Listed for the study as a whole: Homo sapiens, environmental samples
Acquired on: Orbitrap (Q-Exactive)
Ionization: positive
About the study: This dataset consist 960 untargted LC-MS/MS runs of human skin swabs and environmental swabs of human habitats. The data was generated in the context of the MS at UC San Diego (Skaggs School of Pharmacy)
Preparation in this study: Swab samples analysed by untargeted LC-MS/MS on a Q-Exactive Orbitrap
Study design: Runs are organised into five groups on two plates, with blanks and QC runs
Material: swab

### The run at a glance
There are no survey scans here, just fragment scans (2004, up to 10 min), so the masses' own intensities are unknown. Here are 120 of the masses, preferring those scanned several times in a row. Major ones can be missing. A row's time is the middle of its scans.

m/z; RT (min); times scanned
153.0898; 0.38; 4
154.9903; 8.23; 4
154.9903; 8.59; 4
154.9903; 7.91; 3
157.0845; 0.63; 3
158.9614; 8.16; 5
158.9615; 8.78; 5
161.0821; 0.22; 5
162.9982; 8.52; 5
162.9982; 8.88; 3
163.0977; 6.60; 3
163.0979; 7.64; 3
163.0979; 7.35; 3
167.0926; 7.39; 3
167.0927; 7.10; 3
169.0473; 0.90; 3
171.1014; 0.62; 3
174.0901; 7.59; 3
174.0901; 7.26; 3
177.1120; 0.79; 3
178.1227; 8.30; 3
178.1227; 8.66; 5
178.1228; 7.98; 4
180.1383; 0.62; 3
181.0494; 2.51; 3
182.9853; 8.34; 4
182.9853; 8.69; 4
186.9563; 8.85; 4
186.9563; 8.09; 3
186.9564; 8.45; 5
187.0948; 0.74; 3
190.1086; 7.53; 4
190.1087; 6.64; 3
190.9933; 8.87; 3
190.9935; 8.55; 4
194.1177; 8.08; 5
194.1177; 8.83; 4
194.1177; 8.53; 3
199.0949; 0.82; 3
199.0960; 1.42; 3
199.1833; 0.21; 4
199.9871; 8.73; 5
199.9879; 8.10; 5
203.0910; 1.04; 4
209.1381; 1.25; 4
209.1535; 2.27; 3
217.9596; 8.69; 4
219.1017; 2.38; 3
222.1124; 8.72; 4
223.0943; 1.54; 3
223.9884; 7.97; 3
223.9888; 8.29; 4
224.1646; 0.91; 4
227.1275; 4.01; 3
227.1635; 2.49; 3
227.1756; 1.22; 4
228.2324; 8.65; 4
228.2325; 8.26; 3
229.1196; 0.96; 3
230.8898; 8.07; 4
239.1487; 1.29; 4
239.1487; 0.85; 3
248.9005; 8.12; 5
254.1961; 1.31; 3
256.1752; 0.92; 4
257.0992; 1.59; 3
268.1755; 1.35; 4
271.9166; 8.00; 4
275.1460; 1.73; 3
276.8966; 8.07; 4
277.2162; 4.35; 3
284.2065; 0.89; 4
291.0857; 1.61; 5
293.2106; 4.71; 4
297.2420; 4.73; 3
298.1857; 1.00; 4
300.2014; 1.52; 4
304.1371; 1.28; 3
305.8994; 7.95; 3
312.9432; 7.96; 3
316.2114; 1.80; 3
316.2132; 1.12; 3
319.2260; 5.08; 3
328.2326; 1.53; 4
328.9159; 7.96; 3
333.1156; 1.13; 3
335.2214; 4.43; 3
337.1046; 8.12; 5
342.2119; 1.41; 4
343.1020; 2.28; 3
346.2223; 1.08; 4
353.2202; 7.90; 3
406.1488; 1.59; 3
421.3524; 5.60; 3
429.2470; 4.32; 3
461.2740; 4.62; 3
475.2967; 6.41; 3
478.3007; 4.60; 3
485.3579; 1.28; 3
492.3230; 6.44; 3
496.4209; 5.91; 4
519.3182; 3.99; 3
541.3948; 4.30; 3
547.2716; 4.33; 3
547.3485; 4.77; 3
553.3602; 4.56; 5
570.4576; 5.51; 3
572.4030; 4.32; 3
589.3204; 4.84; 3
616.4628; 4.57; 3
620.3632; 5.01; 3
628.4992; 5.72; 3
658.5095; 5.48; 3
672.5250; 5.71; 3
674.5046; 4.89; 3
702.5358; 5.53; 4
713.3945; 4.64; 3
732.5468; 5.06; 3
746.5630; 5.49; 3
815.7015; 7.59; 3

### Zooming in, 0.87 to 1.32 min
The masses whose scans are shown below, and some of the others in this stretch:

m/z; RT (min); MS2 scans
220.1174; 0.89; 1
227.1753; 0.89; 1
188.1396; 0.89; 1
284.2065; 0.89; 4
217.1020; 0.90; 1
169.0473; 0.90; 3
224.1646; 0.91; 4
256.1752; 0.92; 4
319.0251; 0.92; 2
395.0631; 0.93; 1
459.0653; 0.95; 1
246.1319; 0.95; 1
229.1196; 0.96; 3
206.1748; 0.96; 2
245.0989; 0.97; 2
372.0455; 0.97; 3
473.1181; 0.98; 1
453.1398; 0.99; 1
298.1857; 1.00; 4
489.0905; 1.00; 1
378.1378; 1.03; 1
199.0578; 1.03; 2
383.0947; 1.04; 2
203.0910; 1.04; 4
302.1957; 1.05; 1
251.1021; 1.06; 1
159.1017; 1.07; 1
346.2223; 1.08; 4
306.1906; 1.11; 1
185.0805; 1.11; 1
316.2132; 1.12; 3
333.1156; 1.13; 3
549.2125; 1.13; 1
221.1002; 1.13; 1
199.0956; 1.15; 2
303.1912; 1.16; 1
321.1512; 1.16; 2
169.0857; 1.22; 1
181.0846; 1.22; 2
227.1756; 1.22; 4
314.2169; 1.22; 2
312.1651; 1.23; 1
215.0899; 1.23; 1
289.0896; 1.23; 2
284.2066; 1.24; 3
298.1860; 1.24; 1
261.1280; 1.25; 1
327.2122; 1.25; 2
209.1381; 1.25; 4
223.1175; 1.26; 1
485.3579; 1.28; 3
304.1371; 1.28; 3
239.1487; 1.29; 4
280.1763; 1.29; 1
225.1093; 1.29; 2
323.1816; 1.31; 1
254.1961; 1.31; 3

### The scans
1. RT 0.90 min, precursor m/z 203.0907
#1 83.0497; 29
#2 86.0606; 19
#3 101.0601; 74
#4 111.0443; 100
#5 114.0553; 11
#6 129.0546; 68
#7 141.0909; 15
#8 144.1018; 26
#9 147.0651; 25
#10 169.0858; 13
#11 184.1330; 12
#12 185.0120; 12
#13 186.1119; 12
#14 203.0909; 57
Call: The ion is C9H15O5+. (p = 0.98).
Peak assignments:
  m/z 203.0909 C9H15O5+ (precursor)
  m/z 147.0651 C6H11O4+
  m/z 141.0909 C8H13O2+
  m/z 129.0546 C6H9O3+
  m/z 111.0443 C6H7O2+
  m/z 101.0601 C5H9O2+
  m/z 83.0497 C5H7O+

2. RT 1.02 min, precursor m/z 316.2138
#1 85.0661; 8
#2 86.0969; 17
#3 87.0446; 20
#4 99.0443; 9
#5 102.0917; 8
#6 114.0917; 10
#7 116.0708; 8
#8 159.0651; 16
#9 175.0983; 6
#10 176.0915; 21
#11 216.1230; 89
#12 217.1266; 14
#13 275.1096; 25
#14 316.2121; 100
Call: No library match. No formula scored well. By mass alone: 116.0708 C5H10NO2+, 114.0917 C6H12NO+, 102.0917 C5H12NO+, 99.0443 C5H7O2+, 87.0446 C4H7O2+, 86.0969 C5H12N+. Possible markers: 86.0969 (leucine or isoleucine immonium).

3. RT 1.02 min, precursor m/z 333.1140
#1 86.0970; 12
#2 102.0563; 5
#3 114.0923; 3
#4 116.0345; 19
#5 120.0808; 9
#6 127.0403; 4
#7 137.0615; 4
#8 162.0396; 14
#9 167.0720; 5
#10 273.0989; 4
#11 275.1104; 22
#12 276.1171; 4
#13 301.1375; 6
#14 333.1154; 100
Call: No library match. No formula scored well. By mass alone: 120.0808 C8H10N+, 116.0345 C4H6NO3+, 114.0923 C6H12NO+, 86.0970 C5H12N+. Possible markers: 120.0808 (phenylalanine immonium), 86.0970 (leucine or isoleucine immonium).

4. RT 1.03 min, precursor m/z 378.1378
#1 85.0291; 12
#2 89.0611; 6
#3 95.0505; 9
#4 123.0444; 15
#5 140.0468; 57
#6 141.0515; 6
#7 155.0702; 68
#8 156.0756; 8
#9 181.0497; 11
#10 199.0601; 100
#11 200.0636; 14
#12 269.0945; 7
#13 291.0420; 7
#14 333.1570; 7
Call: Glucosyringic acid, COc1cc(C(=O)O)cc(OC)c1OC1OC(CO)C(O)C(O)C1O or a close isomer (C15H20O10, [M+NH4]+). (p = 0.92).
Peak assignments:
  m/z 199.0601 C9H11O5+
  m/z 181.0497 C9H9O4+
  m/z 155.0702 C8H11O3+
  m/z 140.0468 C7H8O3+•
  m/z 123.0444 C7H7O2+
  m/z 85.0291 C4H5O2+
Ranked candidates for C15H20O10 [M+NH4]+:
  Glucosyringic acid, COc1cc(C(=O)O)cc(OC)c1OC1OC(CO)C(O)C(O)C1O (39%)
  Benzoic acid + 1O, 2MeO, O-Hex, COc1cc(C(=O)OC2OC(CO)C(O)C(O)C2O)cc(OC)c1O (12%)
  not listed (49%)

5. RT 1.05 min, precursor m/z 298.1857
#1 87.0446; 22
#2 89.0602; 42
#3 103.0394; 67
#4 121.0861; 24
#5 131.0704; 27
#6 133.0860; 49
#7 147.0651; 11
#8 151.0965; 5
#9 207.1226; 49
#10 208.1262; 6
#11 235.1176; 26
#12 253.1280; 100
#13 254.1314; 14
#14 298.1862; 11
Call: Likely formula C12H24O7 ([M+NH4]+, ion C12H28NO7+). (p = 0.97). Class: Carboxylic acids and derivatives.
Peak assignments:
  m/z 298.1862 C12H28NO7+ (precursor)
  m/z 253.1280 C10H21O7+
  m/z 235.1176 C10H19O6+
  m/z 207.1226 C9H19O5+
  m/z 151.0965 C6H15O4+
  m/z 147.0651 C6H11O4+
  m/z 131.0704 C6H11O3+
  m/z 121.0861 C5H13O3+
  m/z 103.0394 C4H7O3+
  m/z 89.0602 C4H9O2+
  m/z 87.0446 C4H7O2+
Ranked candidates for C12H24O7 [M+NH4]+:
  CCOC(=O)COCCOCCOCCOCCO (48%)
  not listed (52%)

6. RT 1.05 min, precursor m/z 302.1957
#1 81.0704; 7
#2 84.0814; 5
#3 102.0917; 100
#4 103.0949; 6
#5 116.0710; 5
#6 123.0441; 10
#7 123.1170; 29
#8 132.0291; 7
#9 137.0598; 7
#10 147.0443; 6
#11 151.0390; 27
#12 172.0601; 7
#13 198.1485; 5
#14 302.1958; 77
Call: Likely CC1(C)CC(OC(=O)CCC(=O)O)CC(C)(C)N1CCO (C15H27NO5, [M+H]+). (p = 0.70).
Peak assignments:
  m/z 302.1958 C15H28NO5+ (precursor)
  m/z 198.1485 C11H20NO2+
  m/z 172.0601 C7H10NO4+
  m/z 151.0390 C8H7O3+
  m/z 147.0443 C9H7O2+
  m/z 137.0598 C8H9O2+
  m/z 132.0291 C4H6NO4+
  m/z 123.1170 C9H15+
  m/z 123.0441 C7H7O2+
  m/z 116.0710 C5H10NO2+
  m/z 102.0917 C5H12NO+
  m/z 84.0814 C5H10N+ tetrahydropyridinium (piperidine type)
  m/z 81.0704 C6H9+
Ranked candidates for C15H27NO5 [M+H]+:
  CC1(C)CC(OC(=O)CCC(=O)O)CC(C)(C)N1CCO (70%)
  not listed (30%)

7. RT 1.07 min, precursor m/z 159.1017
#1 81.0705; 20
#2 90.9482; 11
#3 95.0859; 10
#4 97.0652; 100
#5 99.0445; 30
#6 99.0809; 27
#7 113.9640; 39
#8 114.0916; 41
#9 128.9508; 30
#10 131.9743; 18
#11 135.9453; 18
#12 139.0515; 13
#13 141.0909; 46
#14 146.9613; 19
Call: Likely formula C8H14O3 ([M+H]+, ion C8H15O3+). (p = 0.97).
Peak assignments:
  m/z 141.0909 C8H13O2+
  m/z 99.0809 C6H11O+
  m/z 99.0445 C5H7O2+
  m/z 97.0652 C6H9O+
  m/z 95.0859 C7H11+
  m/z 81.0705 C6H9+

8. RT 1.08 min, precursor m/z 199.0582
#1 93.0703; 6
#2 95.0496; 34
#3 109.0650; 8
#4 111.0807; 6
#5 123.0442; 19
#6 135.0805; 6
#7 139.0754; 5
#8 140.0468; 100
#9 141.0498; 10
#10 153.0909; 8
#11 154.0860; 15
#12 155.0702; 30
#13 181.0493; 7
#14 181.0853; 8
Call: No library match. No formula scored well.

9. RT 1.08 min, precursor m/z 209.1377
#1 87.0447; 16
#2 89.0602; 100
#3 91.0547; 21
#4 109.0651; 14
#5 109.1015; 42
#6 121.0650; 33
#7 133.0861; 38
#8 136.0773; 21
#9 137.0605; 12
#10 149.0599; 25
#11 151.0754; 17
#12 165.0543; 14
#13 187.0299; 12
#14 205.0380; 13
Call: Likely formula C9H20O5 ([M+H]+, ion C9H21O5+). (p = 0.94).
Peak assignments:
  m/z 121.0650 C8H9O+
  m/z 109.1015 C8H13+
  m/z 109.0651 C7H9O+
  m/z 91.0547 C7H7+
  m/z 89.0602 C4H9O2+
  m/z 87.0447 C4H7O2+
Ranked candidates for C9H20O5 [M+H]+:
  COCCOCCOCCOCCO (23%)
  3-[2-[2-(2-hydroxyethoxy)ethoxy]ethoxy]propan-1-ol, OCCCOCCOCCOCCO (in silico) (3%)
  not listed (74%)

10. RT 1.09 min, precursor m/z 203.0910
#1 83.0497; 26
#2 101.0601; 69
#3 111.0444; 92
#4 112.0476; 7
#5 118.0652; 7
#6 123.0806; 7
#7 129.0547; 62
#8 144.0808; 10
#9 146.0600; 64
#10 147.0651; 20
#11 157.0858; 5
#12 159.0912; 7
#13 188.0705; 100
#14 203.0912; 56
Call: Best ion formula, uncertain: C9H15O5+. (p = 0.62).
Peak assignments:
  m/z 203.0912 C9H15O5+ (precursor)
  m/z 157.0858 C8H13O3+
  m/z 129.0547 C6H9O3+
  m/z 123.0806 C8H11O+
  m/z 111.0444 C6H7O2+
  m/z 101.0601 C5H9O2+
  m/z 83.0497 C5H7O+

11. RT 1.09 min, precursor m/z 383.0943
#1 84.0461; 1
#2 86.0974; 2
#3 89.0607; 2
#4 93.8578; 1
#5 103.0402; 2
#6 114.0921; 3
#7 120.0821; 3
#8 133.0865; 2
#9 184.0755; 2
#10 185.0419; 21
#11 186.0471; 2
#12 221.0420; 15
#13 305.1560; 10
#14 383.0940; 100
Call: Elutes with scan 4, and together they fit one molecule, C15H20O10, as [M+NH4]+ there and [M+Na]+ here. Without that clue: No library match. No formula scored well. Mass differences fit C6H10O5 to 221.0420. By mass alone: 114.0921 C6H12NO+, 89.0607 C4H9O2+, 86.0974 C5H12N+.

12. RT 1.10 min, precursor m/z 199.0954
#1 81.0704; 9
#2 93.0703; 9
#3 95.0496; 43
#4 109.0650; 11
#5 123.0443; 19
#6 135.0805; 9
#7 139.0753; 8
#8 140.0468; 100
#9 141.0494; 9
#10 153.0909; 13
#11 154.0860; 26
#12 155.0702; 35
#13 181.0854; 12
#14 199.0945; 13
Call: The ion is C10H15O4+. A better scan would help confirm this. (p = 0.92).
Peak assignments:
  m/z 199.0945 C10H15O4+ (precursor)
  m/z 181.0854 C10H13O3+
  m/z 155.0702 C8H11O3+
  m/z 153.0909 C9H13O2+
  m/z 140.0468 C7H8O3+•
  m/z 139.0753 C8H11O2+
  m/z 135.0805 C9H11O+
  m/z 123.0443 C7H7O2+
  m/z 109.0650 C7H9O+
  m/z 95.0496 C6H7O+
  m/z 93.0703 C7H9+
  m/z 81.0704 C6H9+

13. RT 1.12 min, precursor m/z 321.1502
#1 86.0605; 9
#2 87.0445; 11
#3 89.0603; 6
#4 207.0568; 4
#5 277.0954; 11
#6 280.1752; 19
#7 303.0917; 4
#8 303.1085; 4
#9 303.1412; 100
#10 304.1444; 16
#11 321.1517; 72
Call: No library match. No formula scored well. Mass differences fit H2O to 303.1412. By mass alone: 89.0603 C4H9O2+, 87.0445 C4H7O2+, 86.0605 C4H8NO+.

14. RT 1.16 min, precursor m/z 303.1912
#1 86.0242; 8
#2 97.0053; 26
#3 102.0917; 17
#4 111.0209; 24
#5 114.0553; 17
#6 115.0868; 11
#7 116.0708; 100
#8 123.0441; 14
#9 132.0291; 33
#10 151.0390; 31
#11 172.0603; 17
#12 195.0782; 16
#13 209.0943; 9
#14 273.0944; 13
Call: Likely formula C14H26N2O5 ([M+H]+, ion C14H27N2O5+). (p = 0.90). Class: Carboxylic acids and derivatives. A better scan would help confirm this.
Peak assignments:
  m/z 172.0603 C7H10NO4+
  m/z 151.0390 C8H7O3+
  m/z 132.0291 C4H6NO4+
  m/z 123.0441 C7H7O2+
  m/z 116.0708 C5H10NO2+
  m/z 115.0868 C5H11N2O+
  m/z 114.0553 C5H8NO2+
  m/z 102.0917 C5H12NO+
  m/z 86.0242 C3H4NO2+
Ranked candidates for C14H26N2O5 [M+H]+:
  9-[[(1S)-4-amino-1-carboxybutyl]amino]-9-oxononanoic acid, NCCCC(NC(=O)CCCCCCCC(=O)O)C(=O)O (26%)
  not listed (74%)

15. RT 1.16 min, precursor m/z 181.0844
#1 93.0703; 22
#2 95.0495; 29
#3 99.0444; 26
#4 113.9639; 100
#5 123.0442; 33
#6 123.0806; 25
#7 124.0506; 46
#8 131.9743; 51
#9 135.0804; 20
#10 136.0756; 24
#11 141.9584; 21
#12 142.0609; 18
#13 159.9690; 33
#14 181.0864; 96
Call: Likely formula C10H12O3 ([M+H]+, ion C10H13O3+).

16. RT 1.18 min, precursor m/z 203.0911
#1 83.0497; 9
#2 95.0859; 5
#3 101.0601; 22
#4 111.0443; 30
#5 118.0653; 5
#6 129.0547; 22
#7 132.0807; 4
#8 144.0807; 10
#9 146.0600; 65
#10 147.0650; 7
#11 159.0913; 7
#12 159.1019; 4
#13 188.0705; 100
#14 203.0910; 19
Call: Best ion formula, uncertain: C9H15O5+. Much of the strong signal is not assigned to this ion.

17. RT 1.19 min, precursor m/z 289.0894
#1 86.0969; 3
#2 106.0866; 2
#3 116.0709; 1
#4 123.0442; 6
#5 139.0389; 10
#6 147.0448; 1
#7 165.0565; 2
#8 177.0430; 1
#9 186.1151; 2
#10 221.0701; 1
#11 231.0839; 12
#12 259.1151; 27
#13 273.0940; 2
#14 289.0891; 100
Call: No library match. No formula scored well. By mass alone: 116.0709 C5H10NO2+, 106.0866 C4H12NO2+, 86.0969 C5H12N+.

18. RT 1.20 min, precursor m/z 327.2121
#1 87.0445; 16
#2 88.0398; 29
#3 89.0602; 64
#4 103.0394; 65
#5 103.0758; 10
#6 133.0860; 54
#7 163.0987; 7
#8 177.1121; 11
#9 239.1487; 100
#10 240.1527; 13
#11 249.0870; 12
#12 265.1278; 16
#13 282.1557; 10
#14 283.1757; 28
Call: Likely formula C13H27NO7 ([M+NH4]+, ion C13H31N2O7+). (p = 0.78).
Peak assignments:
  m/z 283.1757 C12H27O7+
  m/z 282.1557 C11H24NO7+
  m/z 239.1487 C10H23O6+
  m/z 103.0758 C5H11O2+
  m/z 103.0394 C4H7O3+
  m/z 89.0602 C4H9O2+
  m/z 88.0398 C3H6NO2+
  m/z 87.0445 C4H7O2+

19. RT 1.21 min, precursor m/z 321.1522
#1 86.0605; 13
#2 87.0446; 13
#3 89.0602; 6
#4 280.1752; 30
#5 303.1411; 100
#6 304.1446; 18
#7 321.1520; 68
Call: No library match. No formula scored well. Mass differences fit H2O to 303.1411. By mass alone: 89.0602 C4H9O2+, 87.0446 C4H7O2+, 86.0605 C4H8NO+.

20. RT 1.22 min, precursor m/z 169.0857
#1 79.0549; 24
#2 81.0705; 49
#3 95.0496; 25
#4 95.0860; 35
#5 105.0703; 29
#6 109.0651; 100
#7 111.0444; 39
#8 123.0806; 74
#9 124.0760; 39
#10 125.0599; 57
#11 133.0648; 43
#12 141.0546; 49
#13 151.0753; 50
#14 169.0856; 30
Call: The ion is C9H13O3+. (p = 1.00).
Peak assignments:
  m/z 169.0856 C9H13O3+ (precursor)
  m/z 151.0753 C9H11O2+
  m/z 141.0546 C7H9O3+
  m/z 133.0648 C9H9O+
  m/z 125.0599 C7H9O2+
  m/z 123.0806 C8H11O+
  m/z 111.0444 C6H7O2+
  m/z 109.0651 C7H9O+
  m/z 105.0703 C8H9+
  m/z 95.0860 C7H11+
  m/z 95.0496 C6H7O+
  m/z 81.0705 C6H9+
  m/z 79.0549 C6H7+

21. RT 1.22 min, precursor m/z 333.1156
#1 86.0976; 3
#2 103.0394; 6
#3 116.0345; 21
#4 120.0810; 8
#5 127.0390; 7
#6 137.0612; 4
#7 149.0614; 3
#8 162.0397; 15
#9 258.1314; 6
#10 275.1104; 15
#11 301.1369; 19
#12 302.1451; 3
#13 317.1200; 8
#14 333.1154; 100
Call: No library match. No formula scored well. By mass alone: 120.0810 C8H10N+, 116.0345 C4H6NO3+, 103.0394 C4H7O3+. Possible markers: 120.0810 (phenylalanine immonium).

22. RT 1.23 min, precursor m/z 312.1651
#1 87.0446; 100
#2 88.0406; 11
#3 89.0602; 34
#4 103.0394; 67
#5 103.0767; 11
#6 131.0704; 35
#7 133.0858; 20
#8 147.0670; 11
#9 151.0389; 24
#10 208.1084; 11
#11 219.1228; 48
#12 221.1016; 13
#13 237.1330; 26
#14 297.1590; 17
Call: Best ion formula, uncertain: C12H26NO8+. This spectrum alone may not be enough to confirm it. (p = 0.56).
Peak assignments:
  m/z 237.1330 C10H21O6+
  m/z 221.1016 C9H17O6+
  m/z 219.1228 C10H19O5+
  m/z 151.0389 C8H7O3+
  m/z 131.0704 C6H11O3+
  m/z 103.0394 C4H7O3+
  m/z 89.0602 C4H9O2+
  m/z 87.0446 C4H7O2+

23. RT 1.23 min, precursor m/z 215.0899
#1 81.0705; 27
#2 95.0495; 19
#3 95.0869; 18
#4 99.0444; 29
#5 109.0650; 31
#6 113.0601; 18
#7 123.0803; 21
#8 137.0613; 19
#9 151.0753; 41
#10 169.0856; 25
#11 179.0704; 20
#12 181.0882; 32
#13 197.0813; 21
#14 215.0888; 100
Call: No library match. No formula scored well. Mass differences fit 2 H2O to 179.0704, CH2O2 to 169.0856, CH2O2 + H2O to 151.0753. By mass alone: 113.0601 C6H9O2+, 109.0650 C7H9O+, 99.0444 C5H7O2+, 95.0495 C6H7O+.

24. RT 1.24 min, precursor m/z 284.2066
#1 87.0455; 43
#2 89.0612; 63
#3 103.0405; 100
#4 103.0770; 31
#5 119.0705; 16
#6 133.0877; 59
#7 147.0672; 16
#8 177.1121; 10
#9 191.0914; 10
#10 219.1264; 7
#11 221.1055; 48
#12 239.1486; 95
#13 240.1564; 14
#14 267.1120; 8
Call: The ion is C12H30NO6+. A better scan would help confirm this.

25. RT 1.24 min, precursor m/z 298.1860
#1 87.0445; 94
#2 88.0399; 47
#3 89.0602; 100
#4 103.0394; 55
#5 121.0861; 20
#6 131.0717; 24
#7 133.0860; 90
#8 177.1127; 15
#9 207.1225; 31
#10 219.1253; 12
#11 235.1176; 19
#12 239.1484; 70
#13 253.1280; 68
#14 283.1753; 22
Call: Best ion formula, uncertain: C12H28NO7+. (p = 0.80).
Peak assignments:
  m/z 253.1280 C10H21O7+
  m/z 239.1484 C10H23O6+
  m/z 235.1176 C10H19O6+
  m/z 207.1225 C9H19O5+
  m/z 121.0861 C5H13O3+
  m/z 103.0394 C4H7O3+
  m/z 89.0602 C4H9O2+
  m/z 87.0445 C4H7O2+

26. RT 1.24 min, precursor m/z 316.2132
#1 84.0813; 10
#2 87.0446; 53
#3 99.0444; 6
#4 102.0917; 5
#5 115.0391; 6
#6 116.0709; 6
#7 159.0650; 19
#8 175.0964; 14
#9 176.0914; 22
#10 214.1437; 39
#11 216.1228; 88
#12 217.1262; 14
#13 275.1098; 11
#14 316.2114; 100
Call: Best ion formula, uncertain: C16H30NO5+. (p = 0.56).
Peak assignments:
  m/z 316.2114 C16H30NO5+ (precursor)
  m/z 216.1228 C10H18NO4+
  m/z 214.1437 C11H20NO3+
  m/z 176.0914 C7H14NO4+
  m/z 175.0964 C8H15O4+
  m/z 159.0650 C7H11O4+
  m/z 116.0709 C5H10NO2+
  m/z 115.0391 C5H7O3+
  m/z 102.0917 C5H12NO+
  m/z 99.0444 C5H7O2+
  m/z 87.0446 C4H7O2+
  m/z 84.0813 C5H10N+
Ranked candidates for C16H29NO5 [M+H]+:
  COC(=O)CCC(=O)OCCN1C(C)(C)CC(O)CC1(C)C (18%)
  C=C(CC(=O)OC)OOCCN1C(C)(C)CC(O)CC1(C)C (7%)
  CC1(C)CC(O)CC(C)(C)N1CCOC(=O)CCCC(=O)O (in silico) (4%)
  not listed (71%)

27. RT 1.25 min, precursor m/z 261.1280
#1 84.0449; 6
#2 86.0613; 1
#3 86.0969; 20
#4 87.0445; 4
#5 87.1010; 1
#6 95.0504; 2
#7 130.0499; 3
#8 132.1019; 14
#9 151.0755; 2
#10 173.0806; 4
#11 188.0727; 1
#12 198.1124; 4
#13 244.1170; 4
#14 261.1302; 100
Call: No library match. No formula scored well. By mass alone: 130.0499 C5H8NO3+, 87.0445 C4H7O2+, 86.0969 C5H12N+, 84.0449 C4H6NO+. Possible markers: 86.0969 (leucine or isoleucine immonium), 84.0449 (glutamate or glutamine fragment).

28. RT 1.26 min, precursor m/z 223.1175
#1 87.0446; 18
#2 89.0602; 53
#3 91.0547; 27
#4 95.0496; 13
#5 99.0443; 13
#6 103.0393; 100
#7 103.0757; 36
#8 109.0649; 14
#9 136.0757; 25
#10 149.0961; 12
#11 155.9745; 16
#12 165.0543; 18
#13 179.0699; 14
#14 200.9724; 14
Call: Likely formula C9H18O6 ([M+H]+, ion C9H19O6+). (p = 0.97). Class: Carboxylic acids and derivatives.
Peak assignments:
  m/z 109.0649 C7H9O+
  m/z 103.0757 C5H11O2+
  m/z 103.0393 C4H7O3+
  m/z 99.0443 C5H7O2+
  m/z 95.0496 C6H7O+
  m/z 91.0547 C7H7+
  m/z 89.0602 C4H9O2+
  m/z 87.0446 C4H7O2+

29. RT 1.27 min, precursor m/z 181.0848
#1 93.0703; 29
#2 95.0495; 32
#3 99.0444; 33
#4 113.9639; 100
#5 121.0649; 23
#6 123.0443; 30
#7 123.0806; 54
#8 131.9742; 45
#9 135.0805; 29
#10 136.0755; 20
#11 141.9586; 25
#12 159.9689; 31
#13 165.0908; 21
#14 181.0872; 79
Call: Best ion formula, uncertain: C10H13O3+. A better scan would help confirm this. (p = 0.84).
Peak assignments:
  m/z 181.0872 C10H13O3+ (precursor)
  m/z 135.0805 C9H11O+
  m/z 123.0806 C8H11O+
  m/z 123.0443 C7H7O2+
  m/z 121.0649 C8H9O+
  m/z 99.0444 C5H7O2+
  m/z 95.0495 C6H7O+
  m/z 93.0703 C7H9+

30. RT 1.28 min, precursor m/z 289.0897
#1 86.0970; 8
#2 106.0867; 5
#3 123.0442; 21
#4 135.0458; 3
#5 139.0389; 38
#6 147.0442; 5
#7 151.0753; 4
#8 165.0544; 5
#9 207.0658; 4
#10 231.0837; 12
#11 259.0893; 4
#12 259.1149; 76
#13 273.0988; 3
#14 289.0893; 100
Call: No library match. No formula scored well. By mass alone: 123.0442 C7H7O2+, 106.0867 C4H12NO2+, 86.0970 C5H12N+.

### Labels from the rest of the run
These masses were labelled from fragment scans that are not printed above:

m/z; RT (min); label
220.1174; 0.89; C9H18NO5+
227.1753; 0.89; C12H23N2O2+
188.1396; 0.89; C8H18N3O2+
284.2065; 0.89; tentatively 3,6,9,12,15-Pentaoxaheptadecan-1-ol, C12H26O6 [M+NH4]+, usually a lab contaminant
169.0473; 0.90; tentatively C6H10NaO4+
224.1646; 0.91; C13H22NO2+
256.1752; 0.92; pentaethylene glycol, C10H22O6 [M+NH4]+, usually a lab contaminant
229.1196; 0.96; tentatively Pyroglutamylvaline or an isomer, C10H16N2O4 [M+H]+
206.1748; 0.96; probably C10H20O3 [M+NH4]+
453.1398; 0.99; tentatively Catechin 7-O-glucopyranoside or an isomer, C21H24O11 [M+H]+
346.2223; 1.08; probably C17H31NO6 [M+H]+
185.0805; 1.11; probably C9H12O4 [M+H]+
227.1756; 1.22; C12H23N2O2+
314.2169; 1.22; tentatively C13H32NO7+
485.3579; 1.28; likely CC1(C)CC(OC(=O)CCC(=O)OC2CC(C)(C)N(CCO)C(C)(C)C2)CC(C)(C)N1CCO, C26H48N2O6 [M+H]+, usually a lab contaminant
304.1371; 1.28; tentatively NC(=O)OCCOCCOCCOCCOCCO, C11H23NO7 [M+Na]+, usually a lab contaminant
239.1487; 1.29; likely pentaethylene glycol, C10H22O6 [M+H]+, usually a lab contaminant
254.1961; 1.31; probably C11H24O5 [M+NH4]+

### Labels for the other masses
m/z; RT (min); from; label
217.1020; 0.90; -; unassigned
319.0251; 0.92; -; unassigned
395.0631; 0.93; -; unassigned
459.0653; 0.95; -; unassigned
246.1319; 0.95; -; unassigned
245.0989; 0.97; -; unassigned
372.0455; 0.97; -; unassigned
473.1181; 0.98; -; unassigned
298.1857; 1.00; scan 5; probably C12H24O7 [M+NH4]+
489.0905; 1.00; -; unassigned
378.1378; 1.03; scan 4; Glucosyringic acid or an isomer, C15H20O10 [M+NH4]+
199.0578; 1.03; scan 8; unassigned
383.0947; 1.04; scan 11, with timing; probably [M+Na]+ of the molecule that gives 378.1378 (Glucosyringic acid or an isomer)
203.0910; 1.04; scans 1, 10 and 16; C9H15O5+
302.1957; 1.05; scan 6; likely CC1(C)CC(OC(=O)CCC(=O)O)CC(C)(C)N1CCO, C15H27NO5 [M+H]+, usually a lab contaminant
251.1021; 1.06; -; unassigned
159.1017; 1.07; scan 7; probably C8H14O3 [M+H]+
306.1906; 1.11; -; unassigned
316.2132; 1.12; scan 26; tentatively C16H30NO5+
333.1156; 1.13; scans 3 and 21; unassigned
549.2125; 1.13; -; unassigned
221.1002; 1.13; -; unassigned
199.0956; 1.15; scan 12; probably C10H15O4+
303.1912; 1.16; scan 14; probably C14H26N2O5 [M+H]+
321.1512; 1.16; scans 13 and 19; unassigned
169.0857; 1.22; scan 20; C9H13O3+
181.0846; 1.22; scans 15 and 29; probably C10H12O3 [M+H]+
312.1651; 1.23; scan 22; tentatively C12H26NO8+
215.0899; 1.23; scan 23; unassigned
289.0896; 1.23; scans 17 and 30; unassigned
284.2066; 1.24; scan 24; probably C12H30NO6+
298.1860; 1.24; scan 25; tentatively C12H28NO7+
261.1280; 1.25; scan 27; unassigned
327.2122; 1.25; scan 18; probably C13H27NO7 [M+NH4]+
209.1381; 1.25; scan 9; probably C9H20O5 [M+H]+
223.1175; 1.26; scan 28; probably C9H18O6 [M+H]+
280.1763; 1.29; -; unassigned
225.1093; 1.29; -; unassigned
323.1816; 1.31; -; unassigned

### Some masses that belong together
- At 1.03 min, 2 masses probably come from one molecule, Glucosyringic acid or an isomer (C15H20O10): 378.1378 [M+NH4]+ and 383.0947 [M+Na]+.